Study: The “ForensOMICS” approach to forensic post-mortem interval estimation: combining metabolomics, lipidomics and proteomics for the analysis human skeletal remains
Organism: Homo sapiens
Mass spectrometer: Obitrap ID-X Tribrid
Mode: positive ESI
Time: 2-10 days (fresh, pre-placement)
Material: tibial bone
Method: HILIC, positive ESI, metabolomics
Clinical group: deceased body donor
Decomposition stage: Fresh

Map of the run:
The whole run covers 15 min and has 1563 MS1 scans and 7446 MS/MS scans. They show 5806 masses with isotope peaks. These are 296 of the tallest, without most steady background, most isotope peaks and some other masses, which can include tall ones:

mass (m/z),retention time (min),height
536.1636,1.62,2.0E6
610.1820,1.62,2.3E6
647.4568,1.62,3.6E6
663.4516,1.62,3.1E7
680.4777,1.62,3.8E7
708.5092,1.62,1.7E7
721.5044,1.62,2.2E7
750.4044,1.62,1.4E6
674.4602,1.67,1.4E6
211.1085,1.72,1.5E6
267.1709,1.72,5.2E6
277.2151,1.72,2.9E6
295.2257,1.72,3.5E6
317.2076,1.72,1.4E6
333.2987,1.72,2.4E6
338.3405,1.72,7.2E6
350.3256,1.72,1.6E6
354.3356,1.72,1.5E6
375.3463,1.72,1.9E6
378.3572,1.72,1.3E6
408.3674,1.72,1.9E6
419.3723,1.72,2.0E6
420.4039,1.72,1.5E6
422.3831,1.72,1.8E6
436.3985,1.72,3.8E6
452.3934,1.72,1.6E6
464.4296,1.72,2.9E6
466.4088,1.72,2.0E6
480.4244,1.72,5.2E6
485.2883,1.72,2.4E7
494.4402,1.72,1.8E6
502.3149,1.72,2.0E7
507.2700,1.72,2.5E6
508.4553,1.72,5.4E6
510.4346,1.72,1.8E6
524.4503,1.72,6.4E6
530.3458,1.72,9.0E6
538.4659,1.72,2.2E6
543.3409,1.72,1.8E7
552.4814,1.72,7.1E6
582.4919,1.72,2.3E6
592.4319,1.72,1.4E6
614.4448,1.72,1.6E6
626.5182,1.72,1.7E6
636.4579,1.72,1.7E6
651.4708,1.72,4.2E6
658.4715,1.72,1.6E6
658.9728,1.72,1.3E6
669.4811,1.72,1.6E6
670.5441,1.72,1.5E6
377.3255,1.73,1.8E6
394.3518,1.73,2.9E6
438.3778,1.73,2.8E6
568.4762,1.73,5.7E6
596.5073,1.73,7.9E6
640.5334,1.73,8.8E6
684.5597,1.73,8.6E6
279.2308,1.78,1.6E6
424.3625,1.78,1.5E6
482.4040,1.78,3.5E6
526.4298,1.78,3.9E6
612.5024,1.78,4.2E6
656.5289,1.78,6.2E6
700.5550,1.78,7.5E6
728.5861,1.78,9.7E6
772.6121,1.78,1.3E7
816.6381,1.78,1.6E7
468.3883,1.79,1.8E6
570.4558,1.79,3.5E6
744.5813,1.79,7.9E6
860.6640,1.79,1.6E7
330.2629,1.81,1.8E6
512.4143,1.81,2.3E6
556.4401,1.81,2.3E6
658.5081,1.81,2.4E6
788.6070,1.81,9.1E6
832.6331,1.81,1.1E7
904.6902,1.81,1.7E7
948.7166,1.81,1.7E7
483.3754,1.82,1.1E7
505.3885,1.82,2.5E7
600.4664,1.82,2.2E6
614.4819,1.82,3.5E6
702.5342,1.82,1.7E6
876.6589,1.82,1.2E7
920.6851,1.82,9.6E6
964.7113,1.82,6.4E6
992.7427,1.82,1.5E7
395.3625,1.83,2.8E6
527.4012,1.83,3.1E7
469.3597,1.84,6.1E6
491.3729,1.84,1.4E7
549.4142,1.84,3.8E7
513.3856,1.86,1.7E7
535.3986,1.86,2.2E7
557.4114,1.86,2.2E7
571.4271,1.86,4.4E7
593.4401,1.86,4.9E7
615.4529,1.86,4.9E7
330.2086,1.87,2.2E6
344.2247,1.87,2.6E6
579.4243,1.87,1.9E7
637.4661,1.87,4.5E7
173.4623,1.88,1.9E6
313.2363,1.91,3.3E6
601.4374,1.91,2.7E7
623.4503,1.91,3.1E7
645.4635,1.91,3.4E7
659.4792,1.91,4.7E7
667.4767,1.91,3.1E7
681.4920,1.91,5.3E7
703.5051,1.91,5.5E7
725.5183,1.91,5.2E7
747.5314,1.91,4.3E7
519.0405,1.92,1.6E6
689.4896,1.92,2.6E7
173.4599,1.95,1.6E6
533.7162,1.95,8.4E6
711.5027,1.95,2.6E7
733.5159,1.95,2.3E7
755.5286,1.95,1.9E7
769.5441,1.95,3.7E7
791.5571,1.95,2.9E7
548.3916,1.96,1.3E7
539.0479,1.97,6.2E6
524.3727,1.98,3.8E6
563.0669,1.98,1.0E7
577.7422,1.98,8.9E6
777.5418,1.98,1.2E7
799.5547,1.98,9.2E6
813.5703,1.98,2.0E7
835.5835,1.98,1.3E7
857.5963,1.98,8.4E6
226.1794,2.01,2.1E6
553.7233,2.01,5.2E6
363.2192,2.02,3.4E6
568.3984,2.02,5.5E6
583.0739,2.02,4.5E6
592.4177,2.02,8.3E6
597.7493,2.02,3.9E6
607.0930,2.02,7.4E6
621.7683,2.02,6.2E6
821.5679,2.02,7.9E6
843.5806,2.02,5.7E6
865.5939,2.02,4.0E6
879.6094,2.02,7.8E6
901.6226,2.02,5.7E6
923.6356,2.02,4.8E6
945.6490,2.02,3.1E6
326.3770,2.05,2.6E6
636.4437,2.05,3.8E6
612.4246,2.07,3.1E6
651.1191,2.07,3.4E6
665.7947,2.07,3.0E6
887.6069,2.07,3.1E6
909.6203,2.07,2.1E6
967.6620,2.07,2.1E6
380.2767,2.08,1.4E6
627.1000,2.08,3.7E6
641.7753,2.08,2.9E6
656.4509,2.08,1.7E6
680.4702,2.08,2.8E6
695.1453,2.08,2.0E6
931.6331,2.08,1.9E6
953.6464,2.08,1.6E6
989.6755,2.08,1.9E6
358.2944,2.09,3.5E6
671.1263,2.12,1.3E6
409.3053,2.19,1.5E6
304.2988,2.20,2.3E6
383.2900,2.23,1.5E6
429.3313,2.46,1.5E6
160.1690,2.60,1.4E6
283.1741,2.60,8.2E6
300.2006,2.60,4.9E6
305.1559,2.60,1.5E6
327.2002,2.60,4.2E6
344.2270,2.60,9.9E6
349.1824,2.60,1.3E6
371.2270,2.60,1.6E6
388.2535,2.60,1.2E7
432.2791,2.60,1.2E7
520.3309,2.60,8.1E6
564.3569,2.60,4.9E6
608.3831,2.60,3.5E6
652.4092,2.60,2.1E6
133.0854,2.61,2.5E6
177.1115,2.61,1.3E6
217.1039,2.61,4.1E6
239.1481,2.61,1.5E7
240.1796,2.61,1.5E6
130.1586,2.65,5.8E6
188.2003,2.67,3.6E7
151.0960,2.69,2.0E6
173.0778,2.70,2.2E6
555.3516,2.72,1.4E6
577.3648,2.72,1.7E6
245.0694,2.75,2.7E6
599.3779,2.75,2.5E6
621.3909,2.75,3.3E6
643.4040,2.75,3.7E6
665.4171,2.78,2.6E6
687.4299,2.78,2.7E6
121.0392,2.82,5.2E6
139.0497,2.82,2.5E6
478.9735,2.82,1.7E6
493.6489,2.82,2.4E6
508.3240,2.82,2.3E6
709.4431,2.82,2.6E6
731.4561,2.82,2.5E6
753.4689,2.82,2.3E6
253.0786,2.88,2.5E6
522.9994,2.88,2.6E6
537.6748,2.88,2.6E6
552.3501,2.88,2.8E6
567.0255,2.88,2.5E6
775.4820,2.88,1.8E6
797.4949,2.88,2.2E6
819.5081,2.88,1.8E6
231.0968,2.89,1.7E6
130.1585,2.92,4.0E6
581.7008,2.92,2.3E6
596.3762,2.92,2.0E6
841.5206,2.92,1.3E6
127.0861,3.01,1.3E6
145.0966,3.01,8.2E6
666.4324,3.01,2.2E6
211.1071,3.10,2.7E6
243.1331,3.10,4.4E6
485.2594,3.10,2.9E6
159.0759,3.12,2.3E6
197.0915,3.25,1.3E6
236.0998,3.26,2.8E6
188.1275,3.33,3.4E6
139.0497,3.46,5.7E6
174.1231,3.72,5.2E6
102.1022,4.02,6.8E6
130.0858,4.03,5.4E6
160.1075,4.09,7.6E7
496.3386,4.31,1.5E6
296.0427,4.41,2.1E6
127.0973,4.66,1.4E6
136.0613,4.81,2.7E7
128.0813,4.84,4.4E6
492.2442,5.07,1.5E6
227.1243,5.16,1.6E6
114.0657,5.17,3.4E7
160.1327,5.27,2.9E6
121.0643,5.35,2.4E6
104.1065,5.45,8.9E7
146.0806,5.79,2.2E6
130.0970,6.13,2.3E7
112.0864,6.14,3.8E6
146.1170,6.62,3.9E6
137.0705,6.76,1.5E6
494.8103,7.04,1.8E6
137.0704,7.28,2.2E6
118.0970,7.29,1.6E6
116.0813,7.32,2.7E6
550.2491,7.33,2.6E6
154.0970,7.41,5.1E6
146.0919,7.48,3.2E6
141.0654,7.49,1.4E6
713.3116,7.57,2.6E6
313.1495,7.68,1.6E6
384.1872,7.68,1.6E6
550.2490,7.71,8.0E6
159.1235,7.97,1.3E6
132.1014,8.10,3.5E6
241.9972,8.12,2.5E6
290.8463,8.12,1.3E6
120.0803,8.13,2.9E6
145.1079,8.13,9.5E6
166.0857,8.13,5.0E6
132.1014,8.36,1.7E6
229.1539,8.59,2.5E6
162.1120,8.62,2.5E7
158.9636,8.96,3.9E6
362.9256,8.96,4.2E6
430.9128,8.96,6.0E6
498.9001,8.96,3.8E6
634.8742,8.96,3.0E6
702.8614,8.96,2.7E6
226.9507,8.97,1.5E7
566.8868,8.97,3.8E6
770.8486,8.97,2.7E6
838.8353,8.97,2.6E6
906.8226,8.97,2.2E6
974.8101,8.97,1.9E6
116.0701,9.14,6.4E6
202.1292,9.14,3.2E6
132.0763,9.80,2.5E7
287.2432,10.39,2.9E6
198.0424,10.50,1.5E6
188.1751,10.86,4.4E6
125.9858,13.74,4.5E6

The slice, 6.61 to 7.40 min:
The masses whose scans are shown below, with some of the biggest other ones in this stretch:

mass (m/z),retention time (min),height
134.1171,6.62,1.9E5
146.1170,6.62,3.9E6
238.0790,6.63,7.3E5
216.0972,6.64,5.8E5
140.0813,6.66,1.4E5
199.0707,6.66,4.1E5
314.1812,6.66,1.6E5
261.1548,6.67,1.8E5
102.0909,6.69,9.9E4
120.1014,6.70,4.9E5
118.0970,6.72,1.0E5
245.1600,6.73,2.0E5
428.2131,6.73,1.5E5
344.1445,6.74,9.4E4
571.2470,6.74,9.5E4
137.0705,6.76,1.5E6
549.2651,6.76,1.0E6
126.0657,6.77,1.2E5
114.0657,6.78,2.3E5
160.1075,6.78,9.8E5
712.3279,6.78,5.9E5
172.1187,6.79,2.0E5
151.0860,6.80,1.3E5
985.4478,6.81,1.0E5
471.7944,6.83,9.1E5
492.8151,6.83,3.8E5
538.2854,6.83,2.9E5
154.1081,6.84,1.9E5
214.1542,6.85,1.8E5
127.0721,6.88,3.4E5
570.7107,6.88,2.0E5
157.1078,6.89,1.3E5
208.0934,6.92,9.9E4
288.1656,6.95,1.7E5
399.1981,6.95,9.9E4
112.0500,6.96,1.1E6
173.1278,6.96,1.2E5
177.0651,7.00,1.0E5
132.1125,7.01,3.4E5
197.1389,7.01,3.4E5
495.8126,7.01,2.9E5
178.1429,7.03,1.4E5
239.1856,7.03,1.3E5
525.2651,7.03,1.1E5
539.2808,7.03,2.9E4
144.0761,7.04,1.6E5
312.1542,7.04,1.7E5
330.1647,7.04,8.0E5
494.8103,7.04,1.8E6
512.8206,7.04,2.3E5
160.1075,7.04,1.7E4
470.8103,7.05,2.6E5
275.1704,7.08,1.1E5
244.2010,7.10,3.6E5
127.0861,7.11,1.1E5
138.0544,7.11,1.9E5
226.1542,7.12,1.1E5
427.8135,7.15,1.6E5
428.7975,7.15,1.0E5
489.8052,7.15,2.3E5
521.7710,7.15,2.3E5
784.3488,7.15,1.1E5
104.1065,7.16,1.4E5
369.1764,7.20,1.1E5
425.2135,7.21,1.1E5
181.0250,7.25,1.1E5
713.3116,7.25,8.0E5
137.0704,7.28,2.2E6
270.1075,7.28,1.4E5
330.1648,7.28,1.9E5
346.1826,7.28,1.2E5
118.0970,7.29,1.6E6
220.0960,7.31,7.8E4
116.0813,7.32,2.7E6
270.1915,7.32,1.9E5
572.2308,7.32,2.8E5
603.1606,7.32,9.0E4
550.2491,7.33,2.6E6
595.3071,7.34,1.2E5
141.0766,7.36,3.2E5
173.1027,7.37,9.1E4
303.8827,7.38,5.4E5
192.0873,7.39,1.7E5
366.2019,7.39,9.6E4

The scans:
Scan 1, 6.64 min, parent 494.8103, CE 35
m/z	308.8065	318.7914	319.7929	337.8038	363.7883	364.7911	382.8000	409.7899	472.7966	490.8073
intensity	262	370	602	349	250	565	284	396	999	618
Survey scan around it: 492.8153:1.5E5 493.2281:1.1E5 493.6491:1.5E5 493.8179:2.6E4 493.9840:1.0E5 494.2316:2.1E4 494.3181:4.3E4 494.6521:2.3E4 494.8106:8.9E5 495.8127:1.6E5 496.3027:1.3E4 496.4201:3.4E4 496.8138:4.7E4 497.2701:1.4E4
Likely inorganic or metal-containing ion. (p = 0.80)

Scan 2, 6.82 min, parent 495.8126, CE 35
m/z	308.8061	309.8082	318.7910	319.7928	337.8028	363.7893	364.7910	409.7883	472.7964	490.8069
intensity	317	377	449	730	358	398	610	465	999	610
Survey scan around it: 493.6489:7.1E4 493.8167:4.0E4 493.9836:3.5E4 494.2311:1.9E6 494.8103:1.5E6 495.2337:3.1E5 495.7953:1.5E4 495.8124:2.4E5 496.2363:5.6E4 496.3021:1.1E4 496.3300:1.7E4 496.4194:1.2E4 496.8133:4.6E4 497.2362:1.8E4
Likely inorganic or metal-containing ion. (p = 0.80) The spectrum may be mixed.

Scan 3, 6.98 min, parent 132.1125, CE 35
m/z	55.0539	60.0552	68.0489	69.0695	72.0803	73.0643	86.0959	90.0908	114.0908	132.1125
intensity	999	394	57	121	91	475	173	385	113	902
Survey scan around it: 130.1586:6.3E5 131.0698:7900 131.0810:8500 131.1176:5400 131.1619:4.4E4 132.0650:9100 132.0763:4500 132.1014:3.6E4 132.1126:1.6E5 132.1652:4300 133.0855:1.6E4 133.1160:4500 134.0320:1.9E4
[M+H]+ of C5H13N3O; best candidate, uncertain: 4-Guanidino-1-butanol, N=C(N)NCCCCO. (p = 0.67). Class: Organonitrogen compounds.
Chance of each structure for C5H13N3O [M+H]+: 4-Guanidino-1-butanol, N=C(N)NCCCCO 67% | something else 33%
Assigned peaks: 132.1125 C5H14N3O+ (precursor) | 90.0908 C4H12NO+ (loss of CH2N2) | 73.0643 C4H9O+ (loss of CH5N3) | 72.0803 C4H10N+ (loss of CH4N2O) | 68.0489 C4H6N+ | 55.0539 C4H7+ (loss of CH7N3O)

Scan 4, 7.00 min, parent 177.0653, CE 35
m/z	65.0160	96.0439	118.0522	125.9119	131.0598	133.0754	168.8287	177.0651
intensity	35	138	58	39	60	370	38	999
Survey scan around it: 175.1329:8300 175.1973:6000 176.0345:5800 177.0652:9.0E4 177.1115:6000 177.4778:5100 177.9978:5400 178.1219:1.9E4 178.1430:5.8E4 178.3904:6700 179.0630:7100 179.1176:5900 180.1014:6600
C9H9N2O2+; most likely C9H8N2O2 as [M+H]+. No structure assigned. (p = 0.92).
Assigned peaks: 177.0651 C9H9N2O2+ (precursor) | 133.0754 C8H9N2+ (loss of CO2) | 131.0598 C8H7N2+ (loss of CH2O2) | 118.0522 C7H6N2+• | 96.0439 C5H6NO+ (loss of C4H3NO)

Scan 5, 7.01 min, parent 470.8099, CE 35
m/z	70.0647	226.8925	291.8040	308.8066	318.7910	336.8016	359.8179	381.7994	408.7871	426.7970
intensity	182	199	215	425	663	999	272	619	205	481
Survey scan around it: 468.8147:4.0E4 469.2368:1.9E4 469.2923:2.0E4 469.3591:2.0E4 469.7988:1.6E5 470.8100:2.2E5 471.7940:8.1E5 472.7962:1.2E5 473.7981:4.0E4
Likely inorganic or metal-containing ion. (p = 0.80)

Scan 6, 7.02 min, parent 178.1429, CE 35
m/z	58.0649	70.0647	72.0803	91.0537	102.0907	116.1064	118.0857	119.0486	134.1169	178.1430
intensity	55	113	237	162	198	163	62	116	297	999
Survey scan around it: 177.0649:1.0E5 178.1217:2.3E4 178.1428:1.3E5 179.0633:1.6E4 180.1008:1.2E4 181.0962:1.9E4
[M]+ of C8H20NO3; best candidate, uncertain: ethyl-tris(2-hydroxyethyl)azanium, CC[N+](CCO)(CCO)CCO. (p = 0.66). Class: Organonitrogen compounds.
Chance of each structure for C8H20NO3 [M]+: ethyl-tris(2-hydroxyethyl)azanium, CC[N+](CCO)(CCO)CCO 66% | something else 34%
Assigned peaks: 178.1430 C8H20NO3+ (precursor) | 134.1169 C6H16NO2+ (loss of C2H4O) | 118.0857 C5H12NO2+ (loss of C3H8O) | 116.1064 C6H14NO+ (loss of C2H6O2) | 102.0907 C5H12NO+ (loss of C3H8O2) | 91.0537 C7H7+ | 72.0803 C4H10N+ (loss of C4H10O3) | 70.0647 C4H8N+ | 58.0649 C3H8N+ (loss of C5H12O3)

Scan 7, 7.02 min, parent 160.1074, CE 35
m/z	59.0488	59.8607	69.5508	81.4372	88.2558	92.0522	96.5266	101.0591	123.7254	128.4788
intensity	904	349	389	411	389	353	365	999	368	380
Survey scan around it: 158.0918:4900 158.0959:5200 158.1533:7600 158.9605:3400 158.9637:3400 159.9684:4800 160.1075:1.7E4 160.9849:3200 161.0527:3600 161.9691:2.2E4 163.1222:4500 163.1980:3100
C6H14N3O2+; most likely C6H13N3O2 as [M+H]+. No structure assigned. Some main peaks are unassigned, so the spectrum may be mixed.

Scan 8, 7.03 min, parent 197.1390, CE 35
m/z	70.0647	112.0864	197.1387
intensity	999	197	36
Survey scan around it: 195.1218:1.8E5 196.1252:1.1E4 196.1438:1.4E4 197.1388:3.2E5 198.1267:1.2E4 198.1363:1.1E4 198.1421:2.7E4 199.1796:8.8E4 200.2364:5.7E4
C9H17N4O+; most likely C9H16N4O as [M+H]+. No structure assigned. (p = 0.83).
Assigned peaks: 197.1387 C9H17N4O+ (precursor) | 112.0864 C5H10N3+ (loss of C4H7NO) | 70.0647 C4H8N+ (loss of C5H9N3O)

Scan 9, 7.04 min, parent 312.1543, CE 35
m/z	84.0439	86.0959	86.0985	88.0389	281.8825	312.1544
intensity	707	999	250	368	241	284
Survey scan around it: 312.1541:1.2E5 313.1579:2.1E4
Ion formula probably C14H22N3O5+. (p = 0.88).
Assigned peaks: 312.1544 C14H22N3O5+ (precursor) | 88.0389 C3H6NO2+ | 86.0959 C5H12N+ | 84.0439 C4H6NO+

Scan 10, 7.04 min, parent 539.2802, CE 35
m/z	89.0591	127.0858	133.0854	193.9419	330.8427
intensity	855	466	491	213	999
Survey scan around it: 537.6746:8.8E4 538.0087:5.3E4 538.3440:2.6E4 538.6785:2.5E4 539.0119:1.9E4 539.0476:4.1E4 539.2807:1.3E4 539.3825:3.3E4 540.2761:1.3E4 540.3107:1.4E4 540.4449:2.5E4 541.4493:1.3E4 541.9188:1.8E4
Formula: undetermined. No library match. The spectrum may be mixed.

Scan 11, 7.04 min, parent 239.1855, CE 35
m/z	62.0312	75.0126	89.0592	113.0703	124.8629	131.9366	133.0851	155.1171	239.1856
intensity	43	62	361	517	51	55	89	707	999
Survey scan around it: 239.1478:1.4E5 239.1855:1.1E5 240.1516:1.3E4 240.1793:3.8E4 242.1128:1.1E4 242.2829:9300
Ion formula probably C12H23N4O+. A better scan would help confirm this. (p = 0.76) The spectrum may be mixed.
Assigned peaks: 239.1856 C12H23N4O+ (precursor) | 155.1171 C8H15N2O+ (loss of C4H8N2) | 113.0703 C5H9N2O+ (loss of C7H14N2)

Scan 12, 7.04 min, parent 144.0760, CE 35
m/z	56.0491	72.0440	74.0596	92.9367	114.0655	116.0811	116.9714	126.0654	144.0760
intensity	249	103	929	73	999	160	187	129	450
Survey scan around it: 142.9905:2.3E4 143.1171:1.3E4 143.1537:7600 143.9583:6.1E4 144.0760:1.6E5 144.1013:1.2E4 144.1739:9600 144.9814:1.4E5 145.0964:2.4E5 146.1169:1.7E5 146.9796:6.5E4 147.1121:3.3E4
C5H10N3O2+; most likely C5H9N3O2 as [M+H]+. No structure assigned. (p = 0.89).
Assigned peaks: 144.0760 C5H10N3O2+ (precursor) | 126.0654 C5H8N3O+ (loss of H2O) | 116.0811 C4H10N3O+ (loss of CO) | 114.0655 C4H8N3O+ (loss of CH2O) | 74.0596 C3H8NO+ (loss of C2H2N2O) | 72.0440 C3H6NO+ (loss of C2H4N2O) | 56.0491 C3H6N+ (loss of C2H4N2O2)

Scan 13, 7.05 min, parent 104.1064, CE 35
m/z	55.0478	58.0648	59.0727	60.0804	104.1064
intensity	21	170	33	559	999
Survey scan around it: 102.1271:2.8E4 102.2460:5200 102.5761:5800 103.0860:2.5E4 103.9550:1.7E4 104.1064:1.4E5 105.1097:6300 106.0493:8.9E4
[M]+ of C5H14NO; best candidate, uncertain: Choline, C[N+](C)(C)CCO. (p = 0.58). Class: Organonitrogen compounds.
Chance of each structure for C5H14NO [M]+: Choline, C[N+](C)(C)CCO 58% | something else 42%
Assigned peaks: 104.1064 C5H14NO+ (precursor) | 60.0804 C3H10N+ (loss of C2H4O) | 58.0648 C3H8N+ (loss of C2H6O)

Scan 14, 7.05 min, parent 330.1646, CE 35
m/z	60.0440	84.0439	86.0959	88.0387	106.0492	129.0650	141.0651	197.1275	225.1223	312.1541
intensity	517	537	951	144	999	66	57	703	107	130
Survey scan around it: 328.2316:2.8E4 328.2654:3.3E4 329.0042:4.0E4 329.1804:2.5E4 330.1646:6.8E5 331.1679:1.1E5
Composition C14H24N3O6+; not identified further. (p = 1.00). Class: Carboxylic acids and derivatives.
Chance of each structure: Glu-Leu-Ser, CC(C)CC(NC(=O)C(N)CCC(=O)O)C(=O)NC(CO)C(=O)O as [M+H-H2O]+ 12% | CC(C)CC(NC(=O)C1CCC(=O)N1)C(=O)NC(CO)C(=O)O as [M+H]+ (in silico) 7% | Glu-Ile-Ser, CCC(C)C(NC(=O)C(N)CCC(=O)O)C(=O)NC(CO)C(=O)O as [M+H-H2O]+ 4% | something else 77%
Assigned peaks: 312.1541 C14H22N3O5+ (loss of H2O) | 225.1223 C11H17N2O3+ (loss of C3H7NO3) | 197.1275 C10H17N2O2+ (loss of C4H7NO4) | 141.0651 C6H9N2O2+ (loss of C8H15NO4) | 129.0650 C5H9N2O2+ | 106.0492 C3H8NO3+ | 88.0387 C3H6NO2+ | 86.0959 C5H12N+ | 84.0439 C4H6NO+ | 60.0440 C2H6NO+

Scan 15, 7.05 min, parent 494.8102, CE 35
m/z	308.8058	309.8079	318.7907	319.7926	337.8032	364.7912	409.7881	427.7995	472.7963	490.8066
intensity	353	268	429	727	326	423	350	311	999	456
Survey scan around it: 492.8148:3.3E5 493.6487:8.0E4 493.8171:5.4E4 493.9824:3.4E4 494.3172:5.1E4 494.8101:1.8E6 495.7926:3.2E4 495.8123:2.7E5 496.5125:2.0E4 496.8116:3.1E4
Likely inorganic or metal-containing ion. (p = 0.80)

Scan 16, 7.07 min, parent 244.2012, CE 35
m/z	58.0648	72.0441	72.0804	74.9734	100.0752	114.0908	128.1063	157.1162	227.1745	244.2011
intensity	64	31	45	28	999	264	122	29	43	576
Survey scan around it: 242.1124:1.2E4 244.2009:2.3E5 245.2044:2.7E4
C12H26N3O2+; most likely C12H25N3O2 as [M+H]+. No structure assigned. (p = 0.94). Class: Carboxylic acids and derivatives.
Chance of each structure for C12H25N3O2 [M+H]+: CCC(=O)NCCCCNCCCNC(C)=O (in silico) 11% | CCC(=O)NCCCNCCCCNC(C)=O (in silico) 5% | something else 84%
Assigned peaks: 244.2011 C12H26N3O2+ (precursor) | 227.1745 C12H23N2O2+ (loss of NH3) | 128.1063 C7H14NO+ (loss of C5H12N2O) | 114.0908 C6H12NO+ (loss of C6H14N2O) | 100.0752 C5H10NO+ (loss of C7H16N2O) | 72.0804 C4H10N+ (loss of C8H16N2O2) | 58.0648 C3H8N+ (loss of C9H18N2O2)

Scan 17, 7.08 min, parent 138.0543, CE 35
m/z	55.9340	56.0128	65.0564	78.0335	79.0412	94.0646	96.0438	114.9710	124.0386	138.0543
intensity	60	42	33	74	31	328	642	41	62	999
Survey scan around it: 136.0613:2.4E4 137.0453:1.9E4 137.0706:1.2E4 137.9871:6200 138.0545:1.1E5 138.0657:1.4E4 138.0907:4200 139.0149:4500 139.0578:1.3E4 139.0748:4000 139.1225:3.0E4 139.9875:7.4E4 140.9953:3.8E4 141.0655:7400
Composition C7H8NO2+; not identified further. (p = 1.00). Class: Pyridines and derivatives.
Assigned peaks: 138.0543 C7H8NO2+ (precursor) | 124.0386 C6H6NO2+ (loss of CH2) | 96.0438 C5H6NO+ (loss of C2H2O) | 94.0646 C6H8N+ (loss of CO2) | 78.0335 C5H4N+ (loss of C2H4O2) | 56.0128 C2H2NO+ (loss of C5H6O)

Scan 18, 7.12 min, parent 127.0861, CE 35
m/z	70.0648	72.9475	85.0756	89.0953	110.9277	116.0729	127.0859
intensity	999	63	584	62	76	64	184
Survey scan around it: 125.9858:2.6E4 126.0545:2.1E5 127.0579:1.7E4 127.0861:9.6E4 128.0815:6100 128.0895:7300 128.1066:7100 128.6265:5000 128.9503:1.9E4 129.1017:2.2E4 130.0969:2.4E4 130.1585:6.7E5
Composition C6H11N2O+; not identified further. (p = 0.97).
Chance of each structure for C6H10N2O [M+H]+: 4-Morpholineacetonitrile, N#CCN1CCOCC1 20% | 2,6-Dimethyl-2,3,4,5-tetrahydropyridazin-3-one, CC1=NN(C)C(=O)CC1 8% | something else 72%
Assigned peaks: 127.0859 C6H11N2O+ (precursor) | 85.0756 C4H9N2+ (loss of C2H2O) | 70.0648 C4H8N+ (loss of C2H3NO)

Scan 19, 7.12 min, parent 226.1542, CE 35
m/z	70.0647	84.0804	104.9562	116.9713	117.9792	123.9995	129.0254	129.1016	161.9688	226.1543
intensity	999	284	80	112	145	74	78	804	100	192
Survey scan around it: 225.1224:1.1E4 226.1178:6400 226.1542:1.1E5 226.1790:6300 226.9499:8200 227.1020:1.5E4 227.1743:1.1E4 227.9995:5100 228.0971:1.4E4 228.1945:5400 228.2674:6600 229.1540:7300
Composition C11H20N3O2+; not identified further. (p = 1.00). Class: Carboxylic acids and derivatives.
Chance of each structure for C11H19N3O2 [M+H]+: N-(2-oxoazepan-3-yl)pyrrolidine-2-carboxamide, O=C(NC1CCCCNC1=O)C1CCCN1 15% | something else 85%
Assigned peaks: 226.1543 C11H20N3O2+ (precursor) | 129.1016 C6H13N2O+ (loss of C5H7NO) | 84.0804 C5H10N+ (loss of C6H10N2O2) | 70.0647 C4H8N+ (loss of C7H12N2O2)

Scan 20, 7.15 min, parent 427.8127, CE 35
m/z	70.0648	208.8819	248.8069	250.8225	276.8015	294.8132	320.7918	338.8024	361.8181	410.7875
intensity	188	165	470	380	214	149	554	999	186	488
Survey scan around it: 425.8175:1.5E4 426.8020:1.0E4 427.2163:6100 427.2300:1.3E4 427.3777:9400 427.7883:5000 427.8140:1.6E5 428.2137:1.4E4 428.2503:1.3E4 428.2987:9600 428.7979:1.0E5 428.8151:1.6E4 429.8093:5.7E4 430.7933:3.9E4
Likely inorganic or metal-containing ion. (p = 0.80)

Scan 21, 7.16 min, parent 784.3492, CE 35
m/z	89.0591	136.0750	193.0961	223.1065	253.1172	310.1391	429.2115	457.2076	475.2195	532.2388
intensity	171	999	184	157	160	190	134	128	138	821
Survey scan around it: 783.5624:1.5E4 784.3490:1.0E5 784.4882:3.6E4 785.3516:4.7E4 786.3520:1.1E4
Formula: undetermined. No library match.

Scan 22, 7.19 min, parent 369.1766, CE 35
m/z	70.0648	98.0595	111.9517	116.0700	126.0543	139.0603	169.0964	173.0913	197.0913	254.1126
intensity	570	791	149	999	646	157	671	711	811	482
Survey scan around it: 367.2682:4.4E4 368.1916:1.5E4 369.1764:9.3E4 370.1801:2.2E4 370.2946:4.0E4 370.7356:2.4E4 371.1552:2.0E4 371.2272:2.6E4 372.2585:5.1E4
C16H25N4O6+; most likely C16H24N4O6 as [M+H]+. No structure assigned. (p = 0.95).
Chance of each structure for C16H24N4O6 [M+H]+: CC(NC(=O)C1CCCN1C=O)C(=O)NCC(=O)N1CCCC1C(=O)O (in silico) 22% | something else 78%
Assigned peaks: 254.1126 C11H16N3O4+ (loss of C5H9NO2) | 197.0913 C9H13N2O3+ (loss of C7H12N2O3) | 173.0913 C7H13N2O3+ (loss of C9H12N2O3) | 169.0964 C8H13N2O2+ | 126.0543 C6H8NO2+ | 116.0700 C5H10NO2+ | 98.0595 C5H8NO+ | 70.0648 C4H8N+

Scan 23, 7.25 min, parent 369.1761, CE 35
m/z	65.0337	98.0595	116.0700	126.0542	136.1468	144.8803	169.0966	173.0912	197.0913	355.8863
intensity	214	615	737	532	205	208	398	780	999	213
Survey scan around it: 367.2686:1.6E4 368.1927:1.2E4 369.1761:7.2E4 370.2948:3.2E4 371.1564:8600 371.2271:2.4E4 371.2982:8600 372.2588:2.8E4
C16H25N4O6+; most likely C16H24N4O6 as [M+H]+. No structure assigned. (p = 0.91).
Chance of each structure for C16H24N4O6 [M+H]+: CC(NC(=O)C1CCCN1C=O)C(=O)NCC(=O)N1CCCC1C(=O)O (in silico) 22% | something else 78%
Assigned peaks: 197.0913 C9H13N2O3+ (loss of C7H12N2O3) | 173.0912 C7H13N2O3+ (loss of C9H12N2O3) | 169.0966 C8H13N2O2+ | 126.0542 C6H8NO2+ | 116.0700 C5H10NO2+ | 98.0595 C5H8NO+

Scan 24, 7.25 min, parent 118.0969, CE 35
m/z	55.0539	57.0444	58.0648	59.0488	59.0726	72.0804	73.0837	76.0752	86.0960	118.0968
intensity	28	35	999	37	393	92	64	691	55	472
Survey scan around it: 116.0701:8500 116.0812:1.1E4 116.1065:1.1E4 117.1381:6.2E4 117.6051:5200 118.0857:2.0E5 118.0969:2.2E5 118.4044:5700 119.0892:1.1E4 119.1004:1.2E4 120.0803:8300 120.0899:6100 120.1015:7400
C4H12N3O+; most likely C4H11N3O as [M+H]+. No structure assigned. (p = 0.99). Class: Organonitrogen compounds.
Chance of each structure for C4H11N3O [M+H]+: 2-(3-hydroxypropyl)guanidine, N=C(N)NCCCO 44% | something else 56%
Assigned peaks: 118.0968 C4H12N3O+ (precursor) | 76.0752 C3H10NO+ (loss of CH2N2) | 58.0648 C3H8N+ (loss of CH4N2O)

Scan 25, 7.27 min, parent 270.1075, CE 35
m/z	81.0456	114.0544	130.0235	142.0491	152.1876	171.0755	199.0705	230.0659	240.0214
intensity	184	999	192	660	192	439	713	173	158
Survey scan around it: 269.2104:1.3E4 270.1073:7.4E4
Composition C11H16N3O5+; not identified further. (p = 0.98).
Assigned peaks: 199.0705 C8H11N2O4+ (loss of C3H5NO) | 171.0755 C7H11N2O3+ (loss of C4H5NO2) | 142.0491 C6H8NO3+ (loss of C5H8N2O2) | 130.0235 C3H4N3O3+ (loss of C8H12O2) | 114.0544 C5H8NO2+ (loss of C6H8N2O3)

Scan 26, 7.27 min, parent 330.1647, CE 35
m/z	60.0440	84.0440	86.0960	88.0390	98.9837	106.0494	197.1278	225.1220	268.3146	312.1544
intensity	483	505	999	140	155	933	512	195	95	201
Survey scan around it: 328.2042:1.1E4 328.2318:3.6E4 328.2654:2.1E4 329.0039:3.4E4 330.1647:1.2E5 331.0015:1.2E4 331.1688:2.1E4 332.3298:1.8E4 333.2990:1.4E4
Composition C14H24N3O6+; not identified further. (p = 1.00).
Assigned peaks: 312.1544 C14H22N3O5+ (loss of H2O) | 225.1220 C11H17N2O3+ (loss of C3H7NO3) | 197.1278 C10H17N2O2+ (loss of C4H7NO4) | 106.0494 C3H8NO3+ | 88.0390 C3H6NO2+ | 86.0960 C5H12N+ | 84.0440 C4H6NO+ | 60.0440 C2H6NO+

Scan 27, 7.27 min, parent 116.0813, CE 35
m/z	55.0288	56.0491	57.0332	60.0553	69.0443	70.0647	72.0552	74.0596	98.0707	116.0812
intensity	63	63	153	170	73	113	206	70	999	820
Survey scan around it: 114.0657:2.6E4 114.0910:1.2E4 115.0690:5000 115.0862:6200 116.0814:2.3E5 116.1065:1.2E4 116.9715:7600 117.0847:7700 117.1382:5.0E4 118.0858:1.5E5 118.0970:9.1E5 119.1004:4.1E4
C4H10N3O+; most likely C4H9N3O as [M+H]+. No structure assigned. (p = 0.72).
Chance of each structure for C4H9N3O [M+H]+: 2-amino-1,4,5,6-tetrahydropyrimidin-6-ol, NC1=NCCC(O)N1 34% | 2-(3-oxopropyl)guanidine, NC(N)=NCCC=O 4% | something else 62%
Assigned peaks: 116.0812 C4H10N3O+ (precursor) | 98.0707 C4H8N3+ (loss of H2O) | 74.0596 C3H8NO+ (loss of CH2N2) | 69.0443 C3H5N2+ (loss of CH5NO) | 57.0332 C3H5O+ (loss of CH5N3) | 56.0491 C3H6N+ (loss of CH4N2O) | 55.0288 C2H3N2+ (loss of C2H7NO)

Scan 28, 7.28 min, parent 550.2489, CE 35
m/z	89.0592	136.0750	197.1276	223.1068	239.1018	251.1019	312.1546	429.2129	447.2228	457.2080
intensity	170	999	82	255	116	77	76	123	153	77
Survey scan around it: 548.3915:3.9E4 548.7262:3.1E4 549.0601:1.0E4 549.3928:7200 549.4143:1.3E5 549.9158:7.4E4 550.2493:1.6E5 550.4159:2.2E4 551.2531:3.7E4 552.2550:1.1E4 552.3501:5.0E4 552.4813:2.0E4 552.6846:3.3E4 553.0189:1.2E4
C25H36N5O9+; most likely C25H35N5O9 as [M+H]+. No structure assigned. (p = 0.96). Class: Polypeptides.
Chance of each structure for C25H35N5O9 [M+H]+: CC(C)CC(NC(=O)C1CCC(=O)N1)C(=O)NC(CO)C(=O)NC(Cc1ccc(O)cc1)C(=O)NCC(=O)O (in silico) 12% | CCC(C)C(NC(=O)C1CCC(=O)N1)C(=O)NC(CO)C(=O)NC(Cc1ccc(O)cc1)C(=O)NCC(=O)O (in silico) 4% | something else 84%
Assigned peaks: 312.1546 C14H22N3O5+ | 251.1019 C12H15N2O4+ | 239.1018 C11H15N2O4+ | 223.1068 C11H15N2O3+ | 197.1276 C10H17N2O2+ | 136.0750 C8H10NO+ | 89.0592 C4H9O2+

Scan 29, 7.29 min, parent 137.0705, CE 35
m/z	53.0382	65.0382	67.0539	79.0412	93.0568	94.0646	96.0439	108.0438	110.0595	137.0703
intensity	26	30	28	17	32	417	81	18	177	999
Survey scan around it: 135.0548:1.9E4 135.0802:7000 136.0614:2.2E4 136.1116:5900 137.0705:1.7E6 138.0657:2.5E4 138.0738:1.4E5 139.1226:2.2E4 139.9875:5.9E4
[M]+ of 1-Methylnicotinamide (C7H9N2O); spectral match. C[n+]1cccc(C(N)=O)c1. Belongs to Organoheterocyclic compounds / Pyridines and derivatives.
Assigned peaks: 137.0703 C7H9N2O+ (precursor) | 110.0595 C6H8NO+ (loss of HCN) | 108.0438 C6H6NO+ (loss of CH3N) | 96.0439 C5H6NO+ (loss of C2H3N) | 94.0646 C6H8N+ (loss of HNCO) | 67.0539 C5H7+ (loss of C2H2N2O) | 65.0382 C5H5+ (loss of C2H4N2O) | 53.0382 C4H5+ (loss of C3H4N2O)

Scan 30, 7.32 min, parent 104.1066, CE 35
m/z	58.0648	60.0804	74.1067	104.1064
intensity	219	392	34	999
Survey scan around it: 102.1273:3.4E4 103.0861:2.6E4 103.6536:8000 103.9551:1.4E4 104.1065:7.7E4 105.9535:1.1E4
Composition C5H14NO+; not identified further. (p = 1.00). Class: Organonitrogen compounds.
Assigned peaks: 104.1064 C5H14NO+ (precursor) | 60.0804 C3H10N+ (loss of C2H4O) | 58.0648 C3H8N+ (loss of C2H6O)

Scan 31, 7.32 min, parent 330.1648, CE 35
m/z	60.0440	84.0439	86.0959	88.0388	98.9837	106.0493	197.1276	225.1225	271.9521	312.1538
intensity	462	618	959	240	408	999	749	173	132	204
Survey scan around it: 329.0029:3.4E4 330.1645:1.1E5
Composition C14H24N3O6+; not identified further. (p = 1.00).
Assigned peaks: 312.1538 C14H22N3O5+ (loss of H2O) | 225.1225 C11H17N2O3+ (loss of C3H7NO3) | 197.1276 C10H17N2O2+ (loss of C4H7NO4) | 106.0493 C3H8NO3+ | 88.0388 C3H6NO2+ | 86.0959 C5H12N+ | 84.0439 C4H6NO+ | 60.0440 C2H6NO+

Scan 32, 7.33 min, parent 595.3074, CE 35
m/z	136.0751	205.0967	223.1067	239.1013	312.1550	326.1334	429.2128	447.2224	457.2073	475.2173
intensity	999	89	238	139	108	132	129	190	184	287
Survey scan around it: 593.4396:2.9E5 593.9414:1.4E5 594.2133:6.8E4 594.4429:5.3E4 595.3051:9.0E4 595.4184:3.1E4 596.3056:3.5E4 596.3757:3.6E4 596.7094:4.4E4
C27H43N6O9+; most likely C27H39N5O9 as [M+NH4]+. No structure assigned. (p = 0.97). Class: Polypeptides.
Assigned peaks: 475.2173 C23H31N4O7+ (loss of C4H12N2O2) | 447.2224 C22H31N4O6+ (loss of C5H12N2O3) | 326.1334 C14H20N3O6+ | 312.1550 C16H24O6+• | 239.1013 C11H15N2O4+ | 223.1067 C11H15N2O3+ | 205.0967 C11H13N2O2+ | 136.0751 C8H10NO+

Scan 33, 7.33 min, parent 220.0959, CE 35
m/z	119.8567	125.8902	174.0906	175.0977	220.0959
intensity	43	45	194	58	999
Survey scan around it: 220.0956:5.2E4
Composition C12H14NO3+; not identified further. (p = 1.00).
Assigned peaks: 220.0959 C12H14NO3+ (precursor) | 175.0977 C11H13NO+• | 174.0906 C11H12NO+ (loss of CH2O2)

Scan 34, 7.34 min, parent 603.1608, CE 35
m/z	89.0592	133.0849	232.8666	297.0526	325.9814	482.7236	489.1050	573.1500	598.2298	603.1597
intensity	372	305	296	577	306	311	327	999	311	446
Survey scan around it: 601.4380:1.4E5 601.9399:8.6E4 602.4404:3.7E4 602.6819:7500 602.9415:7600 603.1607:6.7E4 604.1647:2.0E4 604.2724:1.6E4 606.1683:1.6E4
Neutral losses: CH2O to 573.1500. Formula: undetermined. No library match.

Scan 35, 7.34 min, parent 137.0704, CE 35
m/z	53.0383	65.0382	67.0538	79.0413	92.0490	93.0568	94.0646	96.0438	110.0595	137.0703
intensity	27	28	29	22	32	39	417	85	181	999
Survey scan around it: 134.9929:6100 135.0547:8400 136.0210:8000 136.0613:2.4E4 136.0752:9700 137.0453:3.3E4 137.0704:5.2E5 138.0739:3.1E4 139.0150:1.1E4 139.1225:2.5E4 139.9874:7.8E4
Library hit: 1-Methylnicotinamide; C7H9N2O; [M]+; C[n+]1cccc(C(N)=O)c1. (Organoheterocyclic compounds > Pyridines and derivatives).
Assigned peaks: 137.0703 C7H9N2O+ (precursor) | 110.0595 C6H8NO+ (loss of HCN) | 96.0438 C5H6NO+ (loss of C2H3N) | 94.0646 C6H8N+ (loss of HNCO) | 92.0490 C6H6N+ (loss of CH3NO) | 67.0538 C5H7+ (loss of C2H2N2O) | 65.0382 C5H5+ (loss of C2H4N2O) | 53.0383 C4H5+ (loss of C3H4N2O)

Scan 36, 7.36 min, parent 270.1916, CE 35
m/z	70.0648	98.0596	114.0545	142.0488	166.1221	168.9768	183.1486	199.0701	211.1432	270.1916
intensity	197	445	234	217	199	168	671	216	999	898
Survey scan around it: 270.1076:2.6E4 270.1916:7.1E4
C12H24N5O2+; most likely C12H23N5O2 as [M+H]+. No structure assigned. (p = 0.73). Class: Carboxylic acids and derivatives.
Chance of each structure for C12H23N5O2 [M+H]+: cyclo(L-Leu-Arg), CC(C)CC1NC(=O)C(CCCNC(=N)N)NC1=O 33% | CCC(C)C1NC(=O)C(CCCNC(=N)N)NC1=O (in silico) 5% | something else 62%
Assigned peaks: 270.1916 C12H24N5O2+ (precursor) | 211.1432 C11H19N2O2+ (loss of CH5N3) | 183.1486 C10H19N2O+ (loss of C2H5N3O) | 166.1221 C10H16NO+ (loss of C2H8N4O) | 114.0545 C5H8NO2+ (loss of C7H16N4) | 98.0596 C5H8NO+ (loss of C7H16N4O) | 70.0648 C4H8N+

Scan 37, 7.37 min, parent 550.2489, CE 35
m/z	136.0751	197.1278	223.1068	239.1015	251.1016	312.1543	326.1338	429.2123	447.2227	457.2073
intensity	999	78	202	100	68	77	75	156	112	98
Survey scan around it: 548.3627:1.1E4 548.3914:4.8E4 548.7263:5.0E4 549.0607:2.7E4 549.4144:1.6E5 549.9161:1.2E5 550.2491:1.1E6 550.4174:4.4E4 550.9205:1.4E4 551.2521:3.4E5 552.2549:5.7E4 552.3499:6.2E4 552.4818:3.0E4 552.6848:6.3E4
C25H36N5O9+; most likely C25H35N5O9 as [M+H]+. No structure assigned. (p = 0.98). Class: Polypeptides.
Chance of each structure for C25H35N5O9 [M+H]+: CC(C)CC(NC(=O)C1CCC(=O)N1)C(=O)NC(CO)C(=O)NC(Cc1ccc(O)cc1)C(=O)NCC(=O)O (in silico) 12% | CCC(C)C(NC(=O)C1CCC(=O)N1)C(=O)NC(CO)C(=O)NC(Cc1ccc(O)cc1)C(=O)NCC(=O)O (in silico) 4% | something else 84%
Assigned peaks: 457.2073 C23H29N4O6+ (loss of C2H7NO3) | 326.1338 C14H20N3O6+ | 312.1543 C14H22N3O5+ | 251.1016 C12H15N2O4+ | 239.1015 C11H15N2O4+ | 223.1068 C11H15N2O3+ | 197.1278 C10H17N2O2+ | 136.0751 C8H10NO+

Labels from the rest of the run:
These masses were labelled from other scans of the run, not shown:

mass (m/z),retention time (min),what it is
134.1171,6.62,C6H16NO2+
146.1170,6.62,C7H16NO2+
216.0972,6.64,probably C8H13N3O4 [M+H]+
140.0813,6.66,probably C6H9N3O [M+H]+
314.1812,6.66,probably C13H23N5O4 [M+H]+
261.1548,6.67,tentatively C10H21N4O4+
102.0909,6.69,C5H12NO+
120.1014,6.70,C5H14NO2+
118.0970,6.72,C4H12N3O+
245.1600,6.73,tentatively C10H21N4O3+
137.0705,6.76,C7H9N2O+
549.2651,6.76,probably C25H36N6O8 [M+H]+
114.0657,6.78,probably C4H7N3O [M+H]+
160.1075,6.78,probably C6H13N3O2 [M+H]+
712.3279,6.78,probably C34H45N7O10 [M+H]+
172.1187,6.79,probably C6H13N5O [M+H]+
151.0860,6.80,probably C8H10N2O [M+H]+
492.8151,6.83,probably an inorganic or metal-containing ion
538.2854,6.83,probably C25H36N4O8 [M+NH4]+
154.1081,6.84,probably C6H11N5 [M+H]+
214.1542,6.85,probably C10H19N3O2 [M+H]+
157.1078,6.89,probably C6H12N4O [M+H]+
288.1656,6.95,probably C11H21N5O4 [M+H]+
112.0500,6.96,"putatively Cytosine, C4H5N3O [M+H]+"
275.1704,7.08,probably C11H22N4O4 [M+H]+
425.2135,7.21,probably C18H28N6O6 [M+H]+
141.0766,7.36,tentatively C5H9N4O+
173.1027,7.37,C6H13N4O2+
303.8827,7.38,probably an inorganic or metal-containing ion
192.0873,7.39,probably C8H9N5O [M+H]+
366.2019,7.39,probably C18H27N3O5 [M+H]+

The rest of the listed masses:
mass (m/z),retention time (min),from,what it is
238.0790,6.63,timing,probably [M+Na]+ of the molecule that gives 216.0972 (C8H13N3O4)
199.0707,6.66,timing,probably [M+H-NH3]+ of the molecule that gives 216.0972 (C8H13N3O4)
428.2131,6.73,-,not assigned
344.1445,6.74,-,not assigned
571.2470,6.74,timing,probably [M+Na]+ of the molecule that gives 549.2651 (C25H36N6O8)
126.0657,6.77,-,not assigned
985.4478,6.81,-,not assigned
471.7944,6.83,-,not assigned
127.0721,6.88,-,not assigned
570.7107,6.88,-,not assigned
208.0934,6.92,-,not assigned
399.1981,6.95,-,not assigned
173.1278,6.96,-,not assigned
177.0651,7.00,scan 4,probably C9H8N2O2 [M+H]+
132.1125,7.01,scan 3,"tentatively 4-Guanidino-1-butanol, C5H13N3O [M+H]+"
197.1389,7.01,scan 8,probably C9H16N4O [M+H]+
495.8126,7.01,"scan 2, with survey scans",probably an isotope peak of 494.8103
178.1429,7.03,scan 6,"tentatively ethyl-tris(2-hydroxyethyl)azanium, C8H20NO3 [M]+"
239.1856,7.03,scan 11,tentatively C12H23N4O+ (the spectrum may be mixed)
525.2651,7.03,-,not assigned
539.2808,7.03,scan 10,not assigned
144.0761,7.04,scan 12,probably C5H9N3O2 [M+H]+
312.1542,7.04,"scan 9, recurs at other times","tentatively C14H22N3O5+ (perhaps background, or a peak's tail)"
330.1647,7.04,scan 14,C14H24N3O6+
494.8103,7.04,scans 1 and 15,probably an inorganic or metal-containing ion
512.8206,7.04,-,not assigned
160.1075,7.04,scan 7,probably C6H13N3O2 [M+H]+ (the spectrum may be mixed)
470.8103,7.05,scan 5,probably an inorganic or metal-containing ion
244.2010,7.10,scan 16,probably C12H25N3O2 [M+H]+
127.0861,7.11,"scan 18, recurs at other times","C6H11N2O+ (perhaps background, or a peak's tail)"
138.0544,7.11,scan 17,C7H8NO2+
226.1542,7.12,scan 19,C11H20N3O2+
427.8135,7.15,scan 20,probably an inorganic or metal-containing ion
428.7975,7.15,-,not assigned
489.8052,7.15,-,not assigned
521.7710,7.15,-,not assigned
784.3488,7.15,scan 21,not assigned
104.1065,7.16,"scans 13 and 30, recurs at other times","tentatively Choline, C5H14NO [M]+ (perhaps background, or a peak's tail)"
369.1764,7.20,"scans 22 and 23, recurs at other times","probably C16H24N4O6 [M+H]+ (perhaps background, or a peak's tail)"
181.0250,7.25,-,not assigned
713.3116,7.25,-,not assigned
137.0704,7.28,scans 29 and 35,"putatively 1-Methylnicotinamide, C7H9N2O [M]+"
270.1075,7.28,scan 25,C11H16N3O5+
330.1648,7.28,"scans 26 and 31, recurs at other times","C14H24N3O6+ (perhaps background, or a peak's tail)"
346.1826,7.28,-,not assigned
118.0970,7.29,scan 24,probably C4H11N3O [M+H]+
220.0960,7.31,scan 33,C12H14NO3+
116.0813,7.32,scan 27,probably C4H9N3O [M+H]+
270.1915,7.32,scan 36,probably C12H23N5O2 [M+H]+
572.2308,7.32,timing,probably [M+Na]+ of the molecule that gives 550.2491 (C25H35N5O9)
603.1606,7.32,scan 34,not assigned
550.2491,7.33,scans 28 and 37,probably C25H35N5O9 [M+H]+
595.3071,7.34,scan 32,probably C27H39N5O9 [M+NH4]+

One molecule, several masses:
- At 6.64 min, 3 masses probably come from one molecule, C8H13N3O4: 216.0972 [M+H]+, 238.0790 [M+Na]+ and 199.0707 [M+H-NH3]+.
- At 6.76 min, 2 masses probably come from one molecule, C25H36N6O8: 549.2651 [M+H]+ and 571.2470 [M+Na]+.
- At 7.33 min, 2 masses probably come from one molecule, C25H35N5O9: 550.2491 [M+H]+ and 572.2308 [M+Na]+.